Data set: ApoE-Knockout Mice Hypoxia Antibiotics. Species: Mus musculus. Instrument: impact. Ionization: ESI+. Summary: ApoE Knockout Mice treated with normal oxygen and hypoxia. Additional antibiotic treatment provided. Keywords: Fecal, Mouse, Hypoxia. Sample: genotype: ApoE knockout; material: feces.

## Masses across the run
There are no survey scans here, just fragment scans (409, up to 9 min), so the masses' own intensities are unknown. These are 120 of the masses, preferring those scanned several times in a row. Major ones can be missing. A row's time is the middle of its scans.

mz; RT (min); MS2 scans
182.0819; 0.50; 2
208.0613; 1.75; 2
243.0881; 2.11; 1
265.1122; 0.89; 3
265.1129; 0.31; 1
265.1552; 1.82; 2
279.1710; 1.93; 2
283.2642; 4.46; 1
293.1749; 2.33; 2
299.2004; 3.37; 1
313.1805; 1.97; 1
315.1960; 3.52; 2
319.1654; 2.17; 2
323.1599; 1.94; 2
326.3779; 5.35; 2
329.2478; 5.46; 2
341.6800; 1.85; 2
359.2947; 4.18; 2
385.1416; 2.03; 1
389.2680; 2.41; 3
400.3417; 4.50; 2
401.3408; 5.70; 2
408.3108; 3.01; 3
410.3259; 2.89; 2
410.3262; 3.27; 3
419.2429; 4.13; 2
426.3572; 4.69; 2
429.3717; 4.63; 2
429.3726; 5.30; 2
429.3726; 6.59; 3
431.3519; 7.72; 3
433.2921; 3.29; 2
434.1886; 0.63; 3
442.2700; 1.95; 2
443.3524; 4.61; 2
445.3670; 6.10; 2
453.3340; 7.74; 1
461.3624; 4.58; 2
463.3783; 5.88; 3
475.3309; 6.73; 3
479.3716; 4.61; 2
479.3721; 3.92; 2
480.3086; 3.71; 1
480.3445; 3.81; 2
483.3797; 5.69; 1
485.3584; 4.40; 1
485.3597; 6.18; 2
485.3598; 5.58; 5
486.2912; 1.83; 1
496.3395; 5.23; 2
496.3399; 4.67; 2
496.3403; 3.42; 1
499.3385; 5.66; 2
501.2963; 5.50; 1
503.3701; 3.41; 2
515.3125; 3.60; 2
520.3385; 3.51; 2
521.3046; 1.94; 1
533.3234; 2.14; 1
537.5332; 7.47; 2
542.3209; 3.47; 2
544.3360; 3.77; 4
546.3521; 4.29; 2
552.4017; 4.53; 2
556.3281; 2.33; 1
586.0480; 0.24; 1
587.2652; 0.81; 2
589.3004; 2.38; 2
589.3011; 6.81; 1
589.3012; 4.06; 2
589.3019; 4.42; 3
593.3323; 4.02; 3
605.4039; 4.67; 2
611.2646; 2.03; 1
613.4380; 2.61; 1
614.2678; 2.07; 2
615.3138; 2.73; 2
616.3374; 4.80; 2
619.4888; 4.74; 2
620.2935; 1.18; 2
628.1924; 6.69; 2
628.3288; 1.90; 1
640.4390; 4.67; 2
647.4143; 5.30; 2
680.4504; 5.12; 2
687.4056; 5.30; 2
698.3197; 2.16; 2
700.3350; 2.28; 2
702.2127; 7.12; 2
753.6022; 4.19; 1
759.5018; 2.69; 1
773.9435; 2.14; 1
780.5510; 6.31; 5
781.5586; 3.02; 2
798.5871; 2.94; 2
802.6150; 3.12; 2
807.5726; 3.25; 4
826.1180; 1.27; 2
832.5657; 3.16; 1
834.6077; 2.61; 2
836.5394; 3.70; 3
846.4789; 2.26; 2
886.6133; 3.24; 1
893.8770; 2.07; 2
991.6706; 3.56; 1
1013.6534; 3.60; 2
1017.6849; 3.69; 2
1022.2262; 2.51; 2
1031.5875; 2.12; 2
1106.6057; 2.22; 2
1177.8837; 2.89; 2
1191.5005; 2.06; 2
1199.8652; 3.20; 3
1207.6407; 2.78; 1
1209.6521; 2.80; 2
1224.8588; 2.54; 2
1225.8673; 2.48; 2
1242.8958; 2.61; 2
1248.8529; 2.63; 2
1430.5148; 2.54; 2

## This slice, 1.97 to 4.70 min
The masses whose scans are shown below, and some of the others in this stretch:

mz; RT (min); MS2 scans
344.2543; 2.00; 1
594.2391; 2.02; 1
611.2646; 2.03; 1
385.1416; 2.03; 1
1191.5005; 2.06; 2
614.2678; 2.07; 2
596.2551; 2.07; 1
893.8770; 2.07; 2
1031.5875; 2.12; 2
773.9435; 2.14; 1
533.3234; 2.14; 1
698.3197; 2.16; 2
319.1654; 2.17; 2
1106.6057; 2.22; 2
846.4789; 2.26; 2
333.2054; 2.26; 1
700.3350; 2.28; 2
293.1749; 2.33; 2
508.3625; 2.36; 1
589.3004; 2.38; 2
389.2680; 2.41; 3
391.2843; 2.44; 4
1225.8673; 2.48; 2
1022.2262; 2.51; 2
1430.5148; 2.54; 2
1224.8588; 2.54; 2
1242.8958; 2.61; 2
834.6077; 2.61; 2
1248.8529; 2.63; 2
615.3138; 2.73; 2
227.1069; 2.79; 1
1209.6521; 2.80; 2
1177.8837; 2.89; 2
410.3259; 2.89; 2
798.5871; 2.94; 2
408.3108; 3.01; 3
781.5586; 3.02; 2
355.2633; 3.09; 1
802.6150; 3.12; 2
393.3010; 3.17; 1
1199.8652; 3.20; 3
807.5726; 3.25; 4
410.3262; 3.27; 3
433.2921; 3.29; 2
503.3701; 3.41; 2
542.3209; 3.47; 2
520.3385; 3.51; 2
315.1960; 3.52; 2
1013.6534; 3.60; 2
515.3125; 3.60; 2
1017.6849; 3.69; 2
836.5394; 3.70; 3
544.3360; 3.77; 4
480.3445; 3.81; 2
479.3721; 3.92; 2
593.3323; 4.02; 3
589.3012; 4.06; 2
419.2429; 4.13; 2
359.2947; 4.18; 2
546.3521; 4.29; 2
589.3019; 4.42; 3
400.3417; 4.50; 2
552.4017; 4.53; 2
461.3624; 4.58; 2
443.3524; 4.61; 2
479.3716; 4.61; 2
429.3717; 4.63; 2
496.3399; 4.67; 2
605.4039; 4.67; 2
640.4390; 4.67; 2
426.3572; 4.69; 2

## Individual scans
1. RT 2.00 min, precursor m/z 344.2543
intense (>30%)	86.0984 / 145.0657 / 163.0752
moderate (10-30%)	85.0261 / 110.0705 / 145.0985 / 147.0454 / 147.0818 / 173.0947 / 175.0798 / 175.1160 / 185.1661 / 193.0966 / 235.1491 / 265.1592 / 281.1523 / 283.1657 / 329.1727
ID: Tentative composition C17H34N3O4+. A better scan would help confirm this. (p = 0.74).
Peak formulas, by exact mass:
  m/z 110.0705 C5H8N3+
  m/z 145.0657 C10H9O+
  m/z 145.0985 C6H13N2O2+
  m/z 147.0454 C9H7O2+
  m/z 147.0818 C10H11O+
  m/z 163.0752 C10H11O2+
  m/z 173.0947 C10H11N3+•
  m/z 185.1661 C10H21N2O+

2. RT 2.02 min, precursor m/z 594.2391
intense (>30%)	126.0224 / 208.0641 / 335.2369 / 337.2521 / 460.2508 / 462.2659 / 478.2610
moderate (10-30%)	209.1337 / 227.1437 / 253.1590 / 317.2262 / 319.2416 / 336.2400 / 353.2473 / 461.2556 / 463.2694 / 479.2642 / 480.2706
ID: Tentative composition C26H44NO10S2+. (p = 0.64). Likely class: Steroids and steroid derivatives.
Peak formulas, by exact mass:
  m/z 126.0224 C2H8NO3S+
  m/z 208.0641 C7H14NO4S+
  m/z 209.1337 C16H17+
  m/z 227.1437 C16H19O+
  m/z 253.1590 C18H21O+
  m/z 317.2262 C24H29+
  m/z 319.2416 C24H31+
  m/z 335.2369 C24H31O+
  m/z 337.2521 C24H33O+
  m/z 353.2473 C24H33O2+
  m/z 460.2508 C23H40O7S+•
  m/z 480.2706 C26H40O8+•

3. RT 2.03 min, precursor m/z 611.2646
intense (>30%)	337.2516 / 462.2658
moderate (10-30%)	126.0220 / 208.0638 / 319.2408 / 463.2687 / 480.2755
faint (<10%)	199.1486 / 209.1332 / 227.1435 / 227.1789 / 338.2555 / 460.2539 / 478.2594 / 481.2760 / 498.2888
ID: Ion C26H47N2O10S2+, likely [M+NH4]+ of C26H43NO10S2; structure open. A better scan would help confirm this. (p = 0.77).
Peak formulas, by exact mass:
  m/z 126.0220 C2H8NO3S+
  m/z 199.1486 C15H19+
  m/z 208.0638 C7H14NO4S+
  m/z 227.1435 C16H19O+
  m/z 227.1789 C17H23+

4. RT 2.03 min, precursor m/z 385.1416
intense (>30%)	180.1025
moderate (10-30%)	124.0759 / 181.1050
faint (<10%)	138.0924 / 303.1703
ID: Tentative composition C17H25N2O6S+. A better scan would help confirm this. (p = 0.72).
Peak formulas, by exact mass:
  m/z 124.0759 C7H10NO+
  m/z 138.0924 C8H12NO+
  m/z 180.1025 C10H14NO2+
  m/z 303.1703 C17H23N2O3+ loss of H2O3S

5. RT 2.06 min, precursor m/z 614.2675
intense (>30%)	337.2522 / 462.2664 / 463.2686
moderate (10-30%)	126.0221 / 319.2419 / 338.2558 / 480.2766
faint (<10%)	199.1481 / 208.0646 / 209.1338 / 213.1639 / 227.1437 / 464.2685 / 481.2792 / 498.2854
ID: Tentative composition C26H48NO11S2+. Another ion of the same compound would help confirm this. (p = 0.80).
Peak formulas, by exact mass:
  m/z 126.0221 C2H8NO3S+
  m/z 199.1481 C15H19+
  m/z 208.0646 C7H14NO4S+
  m/z 209.1338 C16H17+
  m/z 213.1639 C16H21+
  m/z 227.1437 C16H19O+
  m/z 319.2419 C24H31+
  m/z 337.2522 C24H33O+

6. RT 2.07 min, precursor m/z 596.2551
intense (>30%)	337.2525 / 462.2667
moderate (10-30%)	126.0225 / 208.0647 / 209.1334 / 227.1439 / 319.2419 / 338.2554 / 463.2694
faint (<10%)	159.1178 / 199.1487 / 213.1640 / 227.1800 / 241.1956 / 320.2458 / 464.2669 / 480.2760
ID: Tentatively 3-Sulfocholyltaurine, CC(CCC(=O)NCCS(=O)(=O)O)C1CCC2C3C(O)CC4CC(OS(=O)(=O)O)CCC4(C)C3CC(O)C12C or a related isomer (C26H45NO10S2, [M+H]+). (p = 0.53). Likely class: Steroids and steroid derivatives.
Ranked candidates for C26H45NO10S2 [M+H]+:
  3-Sulfocholyltaurine, CC(CCC(=O)NCCS(=O)(=O)O)C1CCC2C3C(O)CC4CC(OS(=O)(=O)O)CCC4(C)C3CC(O)C12C (0.40)
  CC(CCC(=O)NCCS(=O)(=O)O)C1CCC2C3C(OS(=O)(=O)O)CC4CC(O)CCC4(C)C3CC(O)C12C (0.13)
  CC(CCC(=O)NCCS(=O)(=O)O)C1CCC2C3C(OS(=O)(=O)O)C(O)C4CC(O)CCC4(C)C3CCC12C (0.06)
  not listed (0.41)
Peak formulas, by exact mass:
  m/z 126.0225 C2H8NO3S+
  m/z 159.1178 C12H15+
  m/z 199.1487 C15H19+
  m/z 208.0647 C7H14NO4S+
  m/z 209.1334 C16H17+
  m/z 213.1640 C16H21+
  m/z 227.1439 C16H19O+
  m/z 227.1800 C17H23+
  m/z 241.1956 C18H25+
  m/z 319.2419 C24H31+
  m/z 337.2525 C24H33O+

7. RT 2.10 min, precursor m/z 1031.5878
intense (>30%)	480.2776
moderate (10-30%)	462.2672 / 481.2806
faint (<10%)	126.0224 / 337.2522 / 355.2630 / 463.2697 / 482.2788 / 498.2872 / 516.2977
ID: Ion formula C52H91N2O14S2+; adduct and structure open. (p = 1.00). Likely class: Steroids and steroid derivatives.
Peak formulas, by exact mass:
  m/z 126.0224 C2H8NO3S+

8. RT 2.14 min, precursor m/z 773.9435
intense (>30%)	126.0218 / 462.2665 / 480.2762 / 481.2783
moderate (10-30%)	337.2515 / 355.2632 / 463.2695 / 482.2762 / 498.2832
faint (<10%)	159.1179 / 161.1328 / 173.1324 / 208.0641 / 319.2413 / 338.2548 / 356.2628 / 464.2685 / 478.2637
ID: Low-mass fragments fit 161.1328 C12H17+, 159.1179 C12H15+.

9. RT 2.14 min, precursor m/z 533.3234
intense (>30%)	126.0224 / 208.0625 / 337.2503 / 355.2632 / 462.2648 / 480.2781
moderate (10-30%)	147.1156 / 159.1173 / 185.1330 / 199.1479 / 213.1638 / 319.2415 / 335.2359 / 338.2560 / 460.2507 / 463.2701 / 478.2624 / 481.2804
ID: [M+NH4]+ of C26H45NO7S; probably taurohyocholic acid, CC(CCC(=O)NCCS(=O)(=O)O)C1CCC2C3C(O)C(O)C4CC(O)CCC4(C)C3CCC12C or a near isomer. (p = 0.78). Likely class: Steroids and steroid derivatives.
Ranked candidates for C26H45NO7S [M+NH4]+:
  taurohyocholic acid, CC(CCC(=O)NCCS(=O)(=O)O)C1CCC2C3C(O)C(O)C4CC(O)CCC4(C)C3CCC12C (0.40)
  CC(CCC(=O)NCCS(=O)(=O)O)C1CCC2C3(O)CCC4CC(O)CCC4(C)C3CC(O)C12C (0.11)
  CC(CCC(=O)NCCS(=O)(=O)O)C1CCC2(O)C3C(O)CC4CC(O)CCC4(C)C3CCC12C (0.06)
  CC(CCC(=O)NCCS(=O)(=O)O)C1CCC2C3C(O)CC4CC(O)CCC4(C)C3(O)CCC12C (0.04)
  not listed (0.39)
Peak formulas, by exact mass:
  m/z 126.0224 C2H8NO3S+
  m/z 159.1173 C12H15+
  m/z 185.1330 C14H17+
  m/z 199.1479 C15H19+
  m/z 208.0625 C10H10NO4+
  m/z 213.1638 C16H21+
  m/z 337.2503 C19H33N2O3+
  m/z 355.2632 C24H35O2+
  m/z 460.2507 C23H40O7S+•
  m/z 480.2781 C26H42NO5S+ loss of 2 H2O + NH3

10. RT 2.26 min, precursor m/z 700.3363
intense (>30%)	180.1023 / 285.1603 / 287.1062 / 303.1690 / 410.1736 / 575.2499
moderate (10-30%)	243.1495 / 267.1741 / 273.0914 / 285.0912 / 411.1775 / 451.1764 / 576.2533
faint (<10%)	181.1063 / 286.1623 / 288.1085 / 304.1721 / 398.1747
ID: Ion C35H50N5O8S+, likely [M+H]+ of C35H49N5O8S; structure open. (p = 0.91). Likely class: Tetrapyrroles and derivatives.
Ranked candidates for C35H49N5O8S [M+H]+:
  CCC1=C(C)C(Cc2[nH]c(Cc3[nH]c(CC4NC(=O)C(C)=C4CC)c(C)c3CCC(=O)O)c(CCC(=O)NCCS(=O)(=O)O)c2C)NC1=O (in silico) (0.06)
  CCC1=C(C)C(Cc2[nH]c(Cc3[nH]c(CC4NC(=O)C(C)=C4CC)c(C)c3CCC(=O)NCCS(=O)(=O)O)c(CCC(=O)O)c2C)NC1=O (in silico) (0.05)
  not listed (0.89)
Peak formulas, by exact mass:
  m/z 180.1023 C10H14NO2+
  m/z 243.1495 C15H19N2O+
  m/z 451.1764 C26H27O7+

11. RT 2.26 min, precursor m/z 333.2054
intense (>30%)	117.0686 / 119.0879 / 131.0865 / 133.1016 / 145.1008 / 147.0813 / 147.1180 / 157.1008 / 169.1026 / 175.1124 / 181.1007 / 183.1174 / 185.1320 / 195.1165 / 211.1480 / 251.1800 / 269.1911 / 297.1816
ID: Ion formula C20H29O4+; adduct and structure open. (p = 0.99).
Peak formulas, by exact mass:
  m/z 131.0865 C10H11+
  m/z 133.1016 C10H13+
  m/z 145.1008 C11H13+
  m/z 147.0813 C10H11O+
  m/z 147.1180 C11H15+
  m/z 157.1008 C12H13+
  m/z 169.1026 C13H13+
  m/z 175.1124 C12H15O+
  m/z 181.1007 C14H13+
  m/z 183.1174 C14H15+
  m/z 185.1320 C14H17+
  m/z 211.1480 C16H19+
  m/z 251.1800 C19H23+
  m/z 269.1911 C19H25O+ loss of CH2O2 + H2O

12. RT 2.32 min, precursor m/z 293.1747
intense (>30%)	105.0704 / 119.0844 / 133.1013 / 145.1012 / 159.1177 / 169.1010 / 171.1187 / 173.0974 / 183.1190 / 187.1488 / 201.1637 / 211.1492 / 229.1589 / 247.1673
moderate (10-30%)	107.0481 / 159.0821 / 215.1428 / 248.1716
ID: Ion C17H25O4+, likely [M+H]+ of C17H24O4; structure open. (p = 0.95).
Ranked candidates for C17H24O4 [M+H]+:
  Aquilarabietic acid K, CC1(C(=O)O)CCCC2(C)C3CCC(=O)CC3C(=O)CC12 (0.37)
  CC1(C(=O)O)CCCC2(C)C3CCC(=O)C(O)=C3CCC12 (0.06)
  CC1(C(=O)O)CCCC2(C)C1CCC13OC1C(=O)CCC23 (0.04)
  not listed (0.53)
Peak formulas, by exact mass:
  m/z 105.0704 C8H9+
  m/z 133.1013 C10H13+
  m/z 145.1012 C11H13+
  m/z 159.0821 C11H11O+
  m/z 159.1177 C12H15+
  m/z 171.1187 C13H15+
  m/z 173.0974 C12H13O+
  m/z 187.1488 C14H19+
  m/z 201.1637 C15H21+ loss of C2H4O4
  m/z 211.1492 C16H19+
  m/z 215.1428 C15H19O+ loss of C2H6O3
  m/z 229.1589 C16H21O+ loss of CH2O2 + H2O

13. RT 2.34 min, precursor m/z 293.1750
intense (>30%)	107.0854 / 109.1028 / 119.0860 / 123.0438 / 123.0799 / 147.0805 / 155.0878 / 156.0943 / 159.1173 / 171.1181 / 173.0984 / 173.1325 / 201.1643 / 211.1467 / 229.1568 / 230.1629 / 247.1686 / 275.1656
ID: Ion C17H25O4+, likely [M+H]+ of C17H24O4; structure open. (p = 0.93).
Ranked candidates for C17H24O4 [M+H]+:
  Aquilarabietic acid K, CC1(C(=O)O)CCCC2(C)C3CCC(=O)CC3C(=O)CC12 (0.37)
  CC1(C(=O)O)CCCC2(C)C3CCC(=O)C(O)=C3CCC12 (0.06)
  CC1(C(=O)O)CCCC2(C)C1CCC13OC1C(=O)CCC23 (0.04)
  not listed (0.53)
Peak formulas, by exact mass:
  m/z 107.0854 C8H11+
  m/z 119.0860 C9H11+
  m/z 123.0438 C7H7O2+
  m/z 123.0799 C8H11O+
  m/z 147.0805 C10H11O+
  m/z 156.0943 C12H12+•
  m/z 159.1173 C12H15+
  m/z 171.1181 C13H15+
  m/z 173.1325 C13H17+
  m/z 201.1643 C15H21+ loss of C2H4O4
  m/z 247.1686 C16H23O2+ loss of CH2O2
  m/z 275.1656 C17H23O3+ loss of H2O

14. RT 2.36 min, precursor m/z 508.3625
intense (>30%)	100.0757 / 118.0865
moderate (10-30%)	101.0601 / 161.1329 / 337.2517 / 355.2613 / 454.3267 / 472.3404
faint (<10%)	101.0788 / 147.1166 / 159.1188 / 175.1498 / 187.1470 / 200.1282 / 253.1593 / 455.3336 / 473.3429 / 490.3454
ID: Ion C29H50NO6+, likely [M+H]+ of C29H49NO6; structure open. (p = 0.90).
Peak formulas, by exact mass:
  m/z 100.0757 C5H10NO+
  m/z 101.0601 C5H9O2+
  m/z 118.0865 C5H12NO2+
  m/z 147.1166 C11H15+
  m/z 161.1329 C12H17+
  m/z 175.1498 C13H19+
  m/z 200.1282 C10H18NO3+
  m/z 253.1593 C18H21O+
  m/z 472.3404 C29H46NO4+ loss of 2 H2O

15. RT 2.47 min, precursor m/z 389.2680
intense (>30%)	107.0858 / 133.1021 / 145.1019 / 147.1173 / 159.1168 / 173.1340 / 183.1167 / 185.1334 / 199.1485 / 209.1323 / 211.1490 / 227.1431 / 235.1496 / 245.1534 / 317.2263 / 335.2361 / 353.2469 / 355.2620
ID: Ion formula C24H37O4+; adduct and structure open. (p = 1.00). Likely class: Steroids and steroid derivatives.
Peak formulas, by exact mass:
  m/z 107.0858 C8H11+
  m/z 133.1021 C10H13+
  m/z 145.1019 C11H13+
  m/z 147.1173 C11H15+
  m/z 159.1168 C12H15+
  m/z 173.1340 C13H17+
  m/z 183.1167 C14H15+
  m/z 185.1334 C14H17+
  m/z 199.1485 C15H19+
  m/z 209.1323 C16H17+
  m/z 211.1490 C16H19+
  m/z 227.1431 C16H19O+
  m/z 245.1534 C16H21O2+
  m/z 317.2263 C24H29+
  m/z 335.2361 C24H31O+ loss of 3 H2O
  m/z 353.2469 C24H33O2+ loss of 2 H2O

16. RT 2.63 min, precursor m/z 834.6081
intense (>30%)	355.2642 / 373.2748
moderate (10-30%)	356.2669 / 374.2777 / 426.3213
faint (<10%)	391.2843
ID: Ion formula C48H84NO10+; adduct and structure open. (p = 0.97). Likely class: Steroids and steroid derivatives.
Peak formulas, by exact mass:
  m/z 355.2642 C24H35O2+
  m/z 373.2748 C24H37O3+
  m/z 391.2843 C24H39O4+
  m/z 426.3213 C24H44NO5+

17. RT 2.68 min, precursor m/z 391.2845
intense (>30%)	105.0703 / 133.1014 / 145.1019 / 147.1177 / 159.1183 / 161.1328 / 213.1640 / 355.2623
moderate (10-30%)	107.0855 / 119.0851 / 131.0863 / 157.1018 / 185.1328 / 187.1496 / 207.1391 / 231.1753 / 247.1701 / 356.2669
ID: Ion C24H39O4+, likely [M+H]+ of C24H38O4; structure open. (p = 0.78). Likely class: Steroids and steroid derivatives.
Ranked candidates:
  CC(CCC(=O)O)C1CCC2C3CC(=O)C4CC(O)CCC4(C)C3CCC12C as [M+H]+ (0.16)
  3beta,7beta-Dihydroxychol-5-en-24-oic Acid, CC(CCC(=O)O)C1CCC2C3C(O)C=C4CC(O)CCC4(C)C3CCC12C as [M+H]+ (0.06)
  Muricholic acid, CC(CCC(=O)O)C1CCC2C3C(O)C(O)C4CC(O)CCC4(C)C3CCC12C as [M+H-H2O]+ (0.04)
  12alpha-hydroxy-3-oxo-5beta-cholan-24-oate, CC(CCC(=O)O)C1CCC2C3CCC4CC(=O)CCC4(C)C3CC(O)C12C as [M+H]+ (0.04)
  not listed (0.70)
Peak formulas, by exact mass:
  m/z 105.0703 C8H9+
  m/z 107.0855 C8H11+
  m/z 119.0851 C9H11+
  m/z 131.0863 C10H11+
  m/z 133.1014 C10H13+
  m/z 145.1019 C11H13+
  m/z 147.1177 C11H15+
  m/z 157.1018 C12H13+
  m/z 159.1183 C12H15+
  m/z 161.1328 C12H17+
  m/z 185.1328 C14H17+
  m/z 187.1496 C14H19+
  m/z 207.1391 C13H19O2+
  m/z 213.1640 C16H21+
  m/z 231.1753 C16H23O+
  m/z 247.1701 C16H23O2+
  m/z 355.2623 C24H35O2+ loss of 2 H2O

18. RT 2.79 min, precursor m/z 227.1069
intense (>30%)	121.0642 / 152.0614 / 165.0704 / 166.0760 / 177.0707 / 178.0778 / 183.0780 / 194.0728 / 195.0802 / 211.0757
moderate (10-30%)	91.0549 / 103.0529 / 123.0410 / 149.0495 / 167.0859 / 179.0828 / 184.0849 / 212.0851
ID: Ion formula C15H15O2+; adduct and structure open. (p = 1.00). Likely class: Stilbenes.
Peak formulas, by exact mass:
  m/z 91.0549 C7H7+
  m/z 121.0642 C8H9O+
  m/z 152.0614 C12H8+•
  m/z 165.0704 C13H9+ loss of C2H6O2
  m/z 167.0859 C13H11+ loss of C2H4O2
  m/z 177.0707 C14H9+
  m/z 178.0778 C14H10+•
  m/z 194.0728 C14H10O+•
  m/z 195.0802 C14H11O+ loss of CH4O
  m/z 211.0757 C14H11O2+ loss of CH4
  m/z 212.0851 C14H12O2+•

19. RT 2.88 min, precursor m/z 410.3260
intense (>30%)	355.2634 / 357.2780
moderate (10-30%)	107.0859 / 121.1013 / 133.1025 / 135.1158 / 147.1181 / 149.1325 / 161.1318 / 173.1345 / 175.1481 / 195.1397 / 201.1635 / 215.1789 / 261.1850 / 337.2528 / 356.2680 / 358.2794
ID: [M+NH4]+ of C24H40O4: Deoxycholic acid, CC(CCC(=O)O)C1CCC2C3CCC4CC(O)CCC4(C)C3CC(O)C12C, or an isomer much like it. (p = 0.91).
Ranked candidates for C24H40O4 [M+NH4]+:
  Deoxycholic acid, CC(CCC(=O)O)C1CCC2C3CCC4CC(O)CCC4(C)C3CC(O)C12C (0.30)
  3beta,4beta-Dihydroxy-5beta-cholan-24-oic acid, CC(CCC(=O)O)C1CCC2C3CCC4C(O)C(O)CCC4(C)C3CCC12C (0.10)
  CC(CCC(=O)O)C1CCC2C3CCC4CC(O)CCC4(C)C3C(O)CC12C (0.09)
  Hyodeoxycholic acid, CC(CCC(=O)O)C1CCC2C3CC(O)C4CC(O)CCC4(C)C3CCC12C (0.08)
  not listed (0.43)
Peak formulas, by exact mass:
  m/z 107.0859 C8H11+
  m/z 121.1013 C9H13+
  m/z 133.1025 C10H13+
  m/z 147.1181 C11H15+
  m/z 149.1325 C11H17+
  m/z 161.1318 C12H17+
  m/z 175.1481 C13H19+
  m/z 195.1397 C12H19O2+
  m/z 201.1635 C15H21+
  m/z 215.1789 C16H23+
  m/z 357.2780 C24H37O2+ loss of 2 H2O + NH3

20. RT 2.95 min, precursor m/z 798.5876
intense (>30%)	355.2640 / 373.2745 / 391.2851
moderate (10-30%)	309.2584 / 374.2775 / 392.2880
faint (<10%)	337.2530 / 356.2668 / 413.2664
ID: Ion formula C48H80NO8+; adduct and structure open. Another ion of the same compound would help confirm this. (p = 0.92).
Peak formulas, by exact mass:
  m/z 309.2584 C23H33+
  m/z 337.2530 C24H33O+
  m/z 355.2640 C24H35O2+
  m/z 373.2745 C24H37O3+
  m/z 391.2851 C24H39O4+

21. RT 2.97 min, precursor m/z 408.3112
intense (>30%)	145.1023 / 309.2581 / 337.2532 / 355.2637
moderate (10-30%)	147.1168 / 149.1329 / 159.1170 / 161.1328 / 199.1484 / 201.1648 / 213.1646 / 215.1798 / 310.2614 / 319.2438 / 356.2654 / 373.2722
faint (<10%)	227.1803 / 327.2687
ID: C24H38O4, [M+NH4]+: 12-Ketolithocholic acid or an isomer (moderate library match). C1(O)CCC2(C)C(CCC3C2CC(=O)C2(C)C(C(C)CCC(=O)O)CCC32)C1.
Peak formulas, by exact mass:
  m/z 145.1023 C11H13+
  m/z 147.1168 C11H15+
  m/z 149.1329 C11H17+
  m/z 159.1170 C12H15+
  m/z 161.1328 C12H17+
  m/z 199.1484 C15H19+
  m/z 201.1648 C15H21+
  m/z 213.1646 C16H21+
  m/z 215.1798 C16H23+
  m/z 309.2581 C23H33+
  m/z 337.2532 C24H33O+
  m/z 355.2637 C24H35O2+ loss of 2 H2O + NH3
  m/z 373.2722 C24H37O3+ loss of H2O + NH3

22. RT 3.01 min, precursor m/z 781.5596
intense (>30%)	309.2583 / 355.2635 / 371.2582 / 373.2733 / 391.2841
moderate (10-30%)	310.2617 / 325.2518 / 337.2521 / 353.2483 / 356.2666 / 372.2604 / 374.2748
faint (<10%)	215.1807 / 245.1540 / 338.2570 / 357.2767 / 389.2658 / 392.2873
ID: Comes out with scan 21, and the two masses fit one molecule, C24H38O4, as [M+NH4]+ there and [2M+H]+ here. So this ion is probably C48H77O8+.
Peak formulas, by exact mass:
  m/z 215.1807 C16H23+
  m/z 245.1540 C16H21O2+
  m/z 309.2583 C23H33+
  m/z 325.2518 C23H33O+
  m/z 337.2521 C24H33O+
  m/z 353.2483 C24H33O2+
  m/z 355.2635 C24H35O2+
  m/z 371.2582 C24H35O3+
  m/z 373.2733 C24H37O3+
  m/z 391.2841 C24H39O4+

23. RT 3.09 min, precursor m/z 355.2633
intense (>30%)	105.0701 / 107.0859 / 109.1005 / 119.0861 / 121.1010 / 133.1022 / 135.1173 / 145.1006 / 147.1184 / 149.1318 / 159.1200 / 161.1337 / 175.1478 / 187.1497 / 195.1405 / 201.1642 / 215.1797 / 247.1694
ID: Appears at about the same time as scan 21, and the two masses fit one molecule, C24H38O4, as [M+NH4]+ there and [M+H-2H2O]+ here. So this ion is probably C24H35O2+.
Peak formulas, by exact mass:
  m/z 105.0701 C8H9+
  m/z 107.0859 C8H11+
  m/z 109.1005 C8H13+
  m/z 119.0861 C9H11+
  m/z 121.1010 C9H13+
  m/z 133.1022 C10H13+
  m/z 135.1173 C10H15+
  m/z 145.1006 C11H13+
  m/z 147.1184 C11H15+
  m/z 149.1318 C11H17+
  m/z 161.1337 C12H17+
  m/z 175.1478 C13H19+
  m/z 187.1497 C14H19+
  m/z 201.1642 C15H21+
  m/z 215.1797 C16H23+

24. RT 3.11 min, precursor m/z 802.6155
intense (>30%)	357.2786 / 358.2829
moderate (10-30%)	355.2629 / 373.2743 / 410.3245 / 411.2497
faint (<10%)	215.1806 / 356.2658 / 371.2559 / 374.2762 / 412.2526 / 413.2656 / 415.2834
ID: Ion formula C48H84NO8+; adduct and structure open. Another ion of the same compound would help confirm this. (p = 0.97).
Peak formulas, by exact mass:
  m/z 215.1806 C16H23+
  m/z 355.2629 C24H35O2+
  m/z 357.2786 C24H37O2+
  m/z 373.2743 C24H37O3+
  m/z 415.2834 C26H39O4+

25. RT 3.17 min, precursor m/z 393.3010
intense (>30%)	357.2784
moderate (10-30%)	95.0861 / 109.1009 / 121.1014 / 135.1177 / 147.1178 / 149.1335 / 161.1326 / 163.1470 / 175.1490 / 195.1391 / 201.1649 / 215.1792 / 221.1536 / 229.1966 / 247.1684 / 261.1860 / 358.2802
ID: Tentatively Deoxycholic acid, CC(CCC(=O)O)C1CCC2C3CCC4CC(O)CCC4(C)C3CC(O)C12C or a related isomer (C24H40O4, [M+H]+). (p = 0.68). Likely class: Steroids and steroid derivatives.
Ranked candidates for C24H40O4 [M+H]+:
  Deoxycholic acid, CC(CCC(=O)O)C1CCC2C3CCC4CC(O)CCC4(C)C3CC(O)C12C (0.37)
  Hyodeoxycholic acid, CC(CCC(=O)O)C1CCC2C3CC(O)C4CC(O)CCC4(C)C3CCC12C (0.11)
  ChenoDeoxyCholic acid, CC(CCC(=O)O)C1CCC2C3C(O)CC4CC(O)CCC4(C)C3CCC12C (0.11)
  CC(CCC(=O)O)C1CCC2C3CCC4CC(O)CCC4(C)C3C(O)CC12C (0.04)
  not listed (0.37)
Peak formulas, by exact mass:
  m/z 95.0861 C7H11+
  m/z 109.1009 C8H13+
  m/z 121.1014 C9H13+
  m/z 135.1177 C10H15+
  m/z 147.1178 C11H15+
  m/z 149.1335 C11H17+
  m/z 161.1326 C12H17+
  m/z 175.1490 C13H19+
  m/z 195.1391 C12H19O2+
  m/z 201.1649 C15H21+
  m/z 215.1792 C16H23+
  m/z 221.1536 C14H21O2+
  m/z 229.1966 C17H25+
  m/z 247.1684 C16H23O2+
  m/z 261.1860 C17H25O2+
  m/z 357.2784 C24H37O2+ loss of 2 H2O

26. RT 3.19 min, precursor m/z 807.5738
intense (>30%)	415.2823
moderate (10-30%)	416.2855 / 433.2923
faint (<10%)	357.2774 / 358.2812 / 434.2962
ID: Appears at about the same time as scan 25, and together they fit one molecule, C24H40O4, as [M+H]+ there and [2M+Na]+ here. That would make the ion C48H80NaO8+.
Peak formulas, by exact mass:
  m/z 415.2823 C24H40NaO4+

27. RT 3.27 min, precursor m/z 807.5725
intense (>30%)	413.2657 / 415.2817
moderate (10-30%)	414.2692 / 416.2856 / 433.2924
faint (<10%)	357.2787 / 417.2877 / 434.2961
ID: Elutes with scan 25, and together they fit one molecule, C24H40O4, as [M+H]+ there and [2M+Na]+ here. The ion is then C48H80NaO8+.
Peak formulas, by exact mass:
  m/z 413.2657 C24H38NaO4+
  m/z 415.2817 C24H40NaO4+

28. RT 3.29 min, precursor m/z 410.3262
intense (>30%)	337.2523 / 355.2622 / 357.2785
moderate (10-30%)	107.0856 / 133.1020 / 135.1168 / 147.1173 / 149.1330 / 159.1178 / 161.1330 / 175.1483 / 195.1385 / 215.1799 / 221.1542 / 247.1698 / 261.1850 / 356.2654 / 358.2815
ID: [M+NH4]+ of C24H40O4: Deoxycholic acid, CC(CCC(=O)O)C1CCC2C3CCC4CC(O)CCC4(C)C3CC(O)C12C, or an isomer much like it. (p = 0.90). Likely class: Steroids and steroid derivatives.
Ranked candidates for C24H40O4 [M+NH4]+:
  Deoxycholic acid, CC(CCC(=O)O)C1CCC2C3CCC4CC(O)CCC4(C)C3CC(O)C12C (0.15)
  Hyodeoxycholic acid, CC(CCC(=O)O)C1CCC2C3CC(O)C4CC(O)CCC4(C)C3CCC12C (0.11)
  ChenoDeoxyCholic acid, CC(CCC(=O)O)C1CCC2C3C(O)CC4CC(O)CCC4(C)C3CCC12C (0.07)
  CC1CCC2(C)C(C1)CC(O)C1C3CCC(C(C)CCC(=O)O)C3C(O)CC12 (0.06)
  CC(CCC(=O)O)C1CCC2C3CCC4CC(O)CCC4(C)C3C(O)CC12C (0.04)
  not listed (0.57)
Peak formulas, by exact mass:
  m/z 107.0856 C8H11+
  m/z 133.1020 C10H13+
  m/z 135.1168 C10H15+
  m/z 147.1173 C11H15+
  m/z 149.1330 C11H17+
  m/z 159.1178 C12H15+
  m/z 161.1330 C12H17+
  m/z 175.1483 C13H19+
  m/z 195.1385 C12H19O2+
  m/z 215.1799 C16H23+
  m/z 221.1542 C14H21O2+
  m/z 357.2785 C24H37O2+ loss of 2 H2O + NH3

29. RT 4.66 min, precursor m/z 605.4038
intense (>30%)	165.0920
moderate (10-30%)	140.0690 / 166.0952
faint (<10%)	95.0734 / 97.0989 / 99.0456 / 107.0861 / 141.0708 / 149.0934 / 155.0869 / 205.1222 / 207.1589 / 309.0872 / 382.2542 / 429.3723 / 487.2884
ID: Ion formula C35H57O8+; adduct and structure open. (p = 0.95). Likely class: Prenol lipids.
Peak formulas, by exact mass:
  m/z 107.0861 C8H11+
  m/z 155.0869 C12H11+
  m/z 165.0920 C10H13O2+
  m/z 205.1222 C13H17O2+
  m/z 207.1589 C10H23O4+
  m/z 429.3723 C29H49O2+

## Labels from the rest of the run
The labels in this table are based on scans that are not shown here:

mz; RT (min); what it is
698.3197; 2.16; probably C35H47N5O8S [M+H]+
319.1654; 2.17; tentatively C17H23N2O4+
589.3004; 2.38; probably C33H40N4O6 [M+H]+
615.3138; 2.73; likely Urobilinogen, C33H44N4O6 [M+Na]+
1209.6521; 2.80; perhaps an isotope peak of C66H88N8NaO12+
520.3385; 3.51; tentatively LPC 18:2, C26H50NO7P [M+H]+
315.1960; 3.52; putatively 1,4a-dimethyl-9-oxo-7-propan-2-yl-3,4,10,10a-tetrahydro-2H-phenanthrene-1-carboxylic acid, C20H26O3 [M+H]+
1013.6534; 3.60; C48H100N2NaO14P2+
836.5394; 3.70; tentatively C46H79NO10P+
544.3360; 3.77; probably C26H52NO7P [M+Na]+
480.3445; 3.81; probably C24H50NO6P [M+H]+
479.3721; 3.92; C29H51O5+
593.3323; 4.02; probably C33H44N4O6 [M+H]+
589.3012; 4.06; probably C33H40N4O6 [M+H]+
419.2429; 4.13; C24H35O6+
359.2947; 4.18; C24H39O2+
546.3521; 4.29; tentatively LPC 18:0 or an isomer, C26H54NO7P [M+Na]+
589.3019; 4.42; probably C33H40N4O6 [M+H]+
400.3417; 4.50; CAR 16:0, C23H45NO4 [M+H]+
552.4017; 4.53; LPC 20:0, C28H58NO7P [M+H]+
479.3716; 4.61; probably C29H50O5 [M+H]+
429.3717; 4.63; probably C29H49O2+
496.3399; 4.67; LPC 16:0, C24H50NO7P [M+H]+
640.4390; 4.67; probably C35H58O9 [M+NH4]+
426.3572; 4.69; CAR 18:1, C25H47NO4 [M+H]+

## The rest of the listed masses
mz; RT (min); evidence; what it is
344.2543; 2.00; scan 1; tentatively C17H34N3O4+
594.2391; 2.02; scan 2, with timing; probably [M+H]+ of the molecule that gives 611.2646 (C26H43NO10S2)
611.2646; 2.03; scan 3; probably C26H43NO10S2 [M+NH4]+
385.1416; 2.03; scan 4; tentatively C17H25N2O6S+
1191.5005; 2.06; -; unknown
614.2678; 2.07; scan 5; tentatively C26H48NO11S2+
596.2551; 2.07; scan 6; tentatively 3-Sulfocholyltaurine or an isomer, C26H45NO10S2 [M+H]+
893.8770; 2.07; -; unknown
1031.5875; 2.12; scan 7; C52H91N2O14S2+
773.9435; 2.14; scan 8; unknown
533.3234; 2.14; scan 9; likely taurohyocholic acid or an isomer, C26H45NO7S [M+NH4]+
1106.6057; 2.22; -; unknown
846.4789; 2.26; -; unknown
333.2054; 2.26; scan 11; C20H29O4+
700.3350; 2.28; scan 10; probably C35H49N5O8S [M+H]+
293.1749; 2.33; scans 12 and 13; probably C17H24O4 [M+H]+
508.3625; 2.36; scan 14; probably C29H49NO6 [M+H]+
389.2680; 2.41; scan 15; C24H37O4+
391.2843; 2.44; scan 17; probably C24H38O4 [M+H]+
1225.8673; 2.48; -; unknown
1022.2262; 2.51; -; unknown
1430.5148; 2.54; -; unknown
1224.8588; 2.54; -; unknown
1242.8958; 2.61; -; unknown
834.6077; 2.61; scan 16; C48H84NO10+
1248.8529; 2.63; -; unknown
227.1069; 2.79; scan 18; C15H15O2+
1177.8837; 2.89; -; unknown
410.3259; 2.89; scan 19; Deoxycholic acid or an isomer, C24H40O4 [M+NH4]+
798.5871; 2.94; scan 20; probably C48H80NO8+
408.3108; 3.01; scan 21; tentatively 12-Ketolithocholic acid or an isomer, C24H38O4 [M+NH4]+
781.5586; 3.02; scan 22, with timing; probably [2M+H]+ of the molecule that gives 408.3108 (tentatively 12-Ketolithocholic acid or an isomer)
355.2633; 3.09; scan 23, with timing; probably [M+H-2H2O]+ of the molecule that gives 408.3108 (tentatively 12-Ketolithocholic acid or an isomer)
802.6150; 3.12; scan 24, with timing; probably [2M+NH4]+ of the molecule that gives 393.3010 (tentatively Deoxycholic acid or an isomer)
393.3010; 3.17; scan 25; tentatively Deoxycholic acid or an isomer, C24H40O4 [M+H]+
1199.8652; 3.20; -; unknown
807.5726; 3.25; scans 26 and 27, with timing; probably [2M+Na]+ of the molecule that gives 410.3262 (Deoxycholic acid or an isomer)
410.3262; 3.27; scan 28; Deoxycholic acid or an isomer, C24H40O4 [M+NH4]+
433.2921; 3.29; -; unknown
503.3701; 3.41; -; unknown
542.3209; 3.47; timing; probably [M+Na]+ of the molecule that gives 520.3385 (tentatively LPC 18:2)
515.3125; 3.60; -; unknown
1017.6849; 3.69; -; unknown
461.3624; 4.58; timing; probably [M+H-H2O]+ of the molecule that gives 479.3716 (C29H50O5)
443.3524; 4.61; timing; probably [M+H-2H2O]+ of the molecule that gives 479.3716 (C29H50O5)
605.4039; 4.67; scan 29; C35H57O8+

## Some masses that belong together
- At 2.03 min, 2 masses probably come from one molecule, C26H43NO10S2: 611.2646 [M+NH4]+ and 594.2391 [M+H]+.
- At 3.01 min, 3 masses probably come from one molecule, tentatively 12-Ketolithocholic acid or an isomer (C24H38O4): 408.3108 [M+NH4]+, 355.2633 [M+H-2H2O]+ and 781.5586 [2M+H]+.
- At 3.17 min, 2 masses probably come from one molecule, tentatively Deoxycholic acid or an isomer (C24H40O4): 393.3010 [M+H]+ and 802.6150 [2M+NH4]+.
- At 3.27 min, 2 masses probably come from one molecule, Deoxycholic acid or an isomer (C24H40O4): 410.3262 [M+NH4]+ and 807.5726 [2M+Na]+.
- At 3.51 min, 2 masses probably come from one molecule, tentatively LPC 18:2 (C26H50NO7P): 520.3385 [M+H]+ and 542.3209 [M+Na]+.
- At 4.61 min, 3 masses probably come from one molecule, C29H50O5: 479.3716 [M+H]+, 461.3624 [M+H-H2O]+ and 443.3524 [M+H-2H2O]+.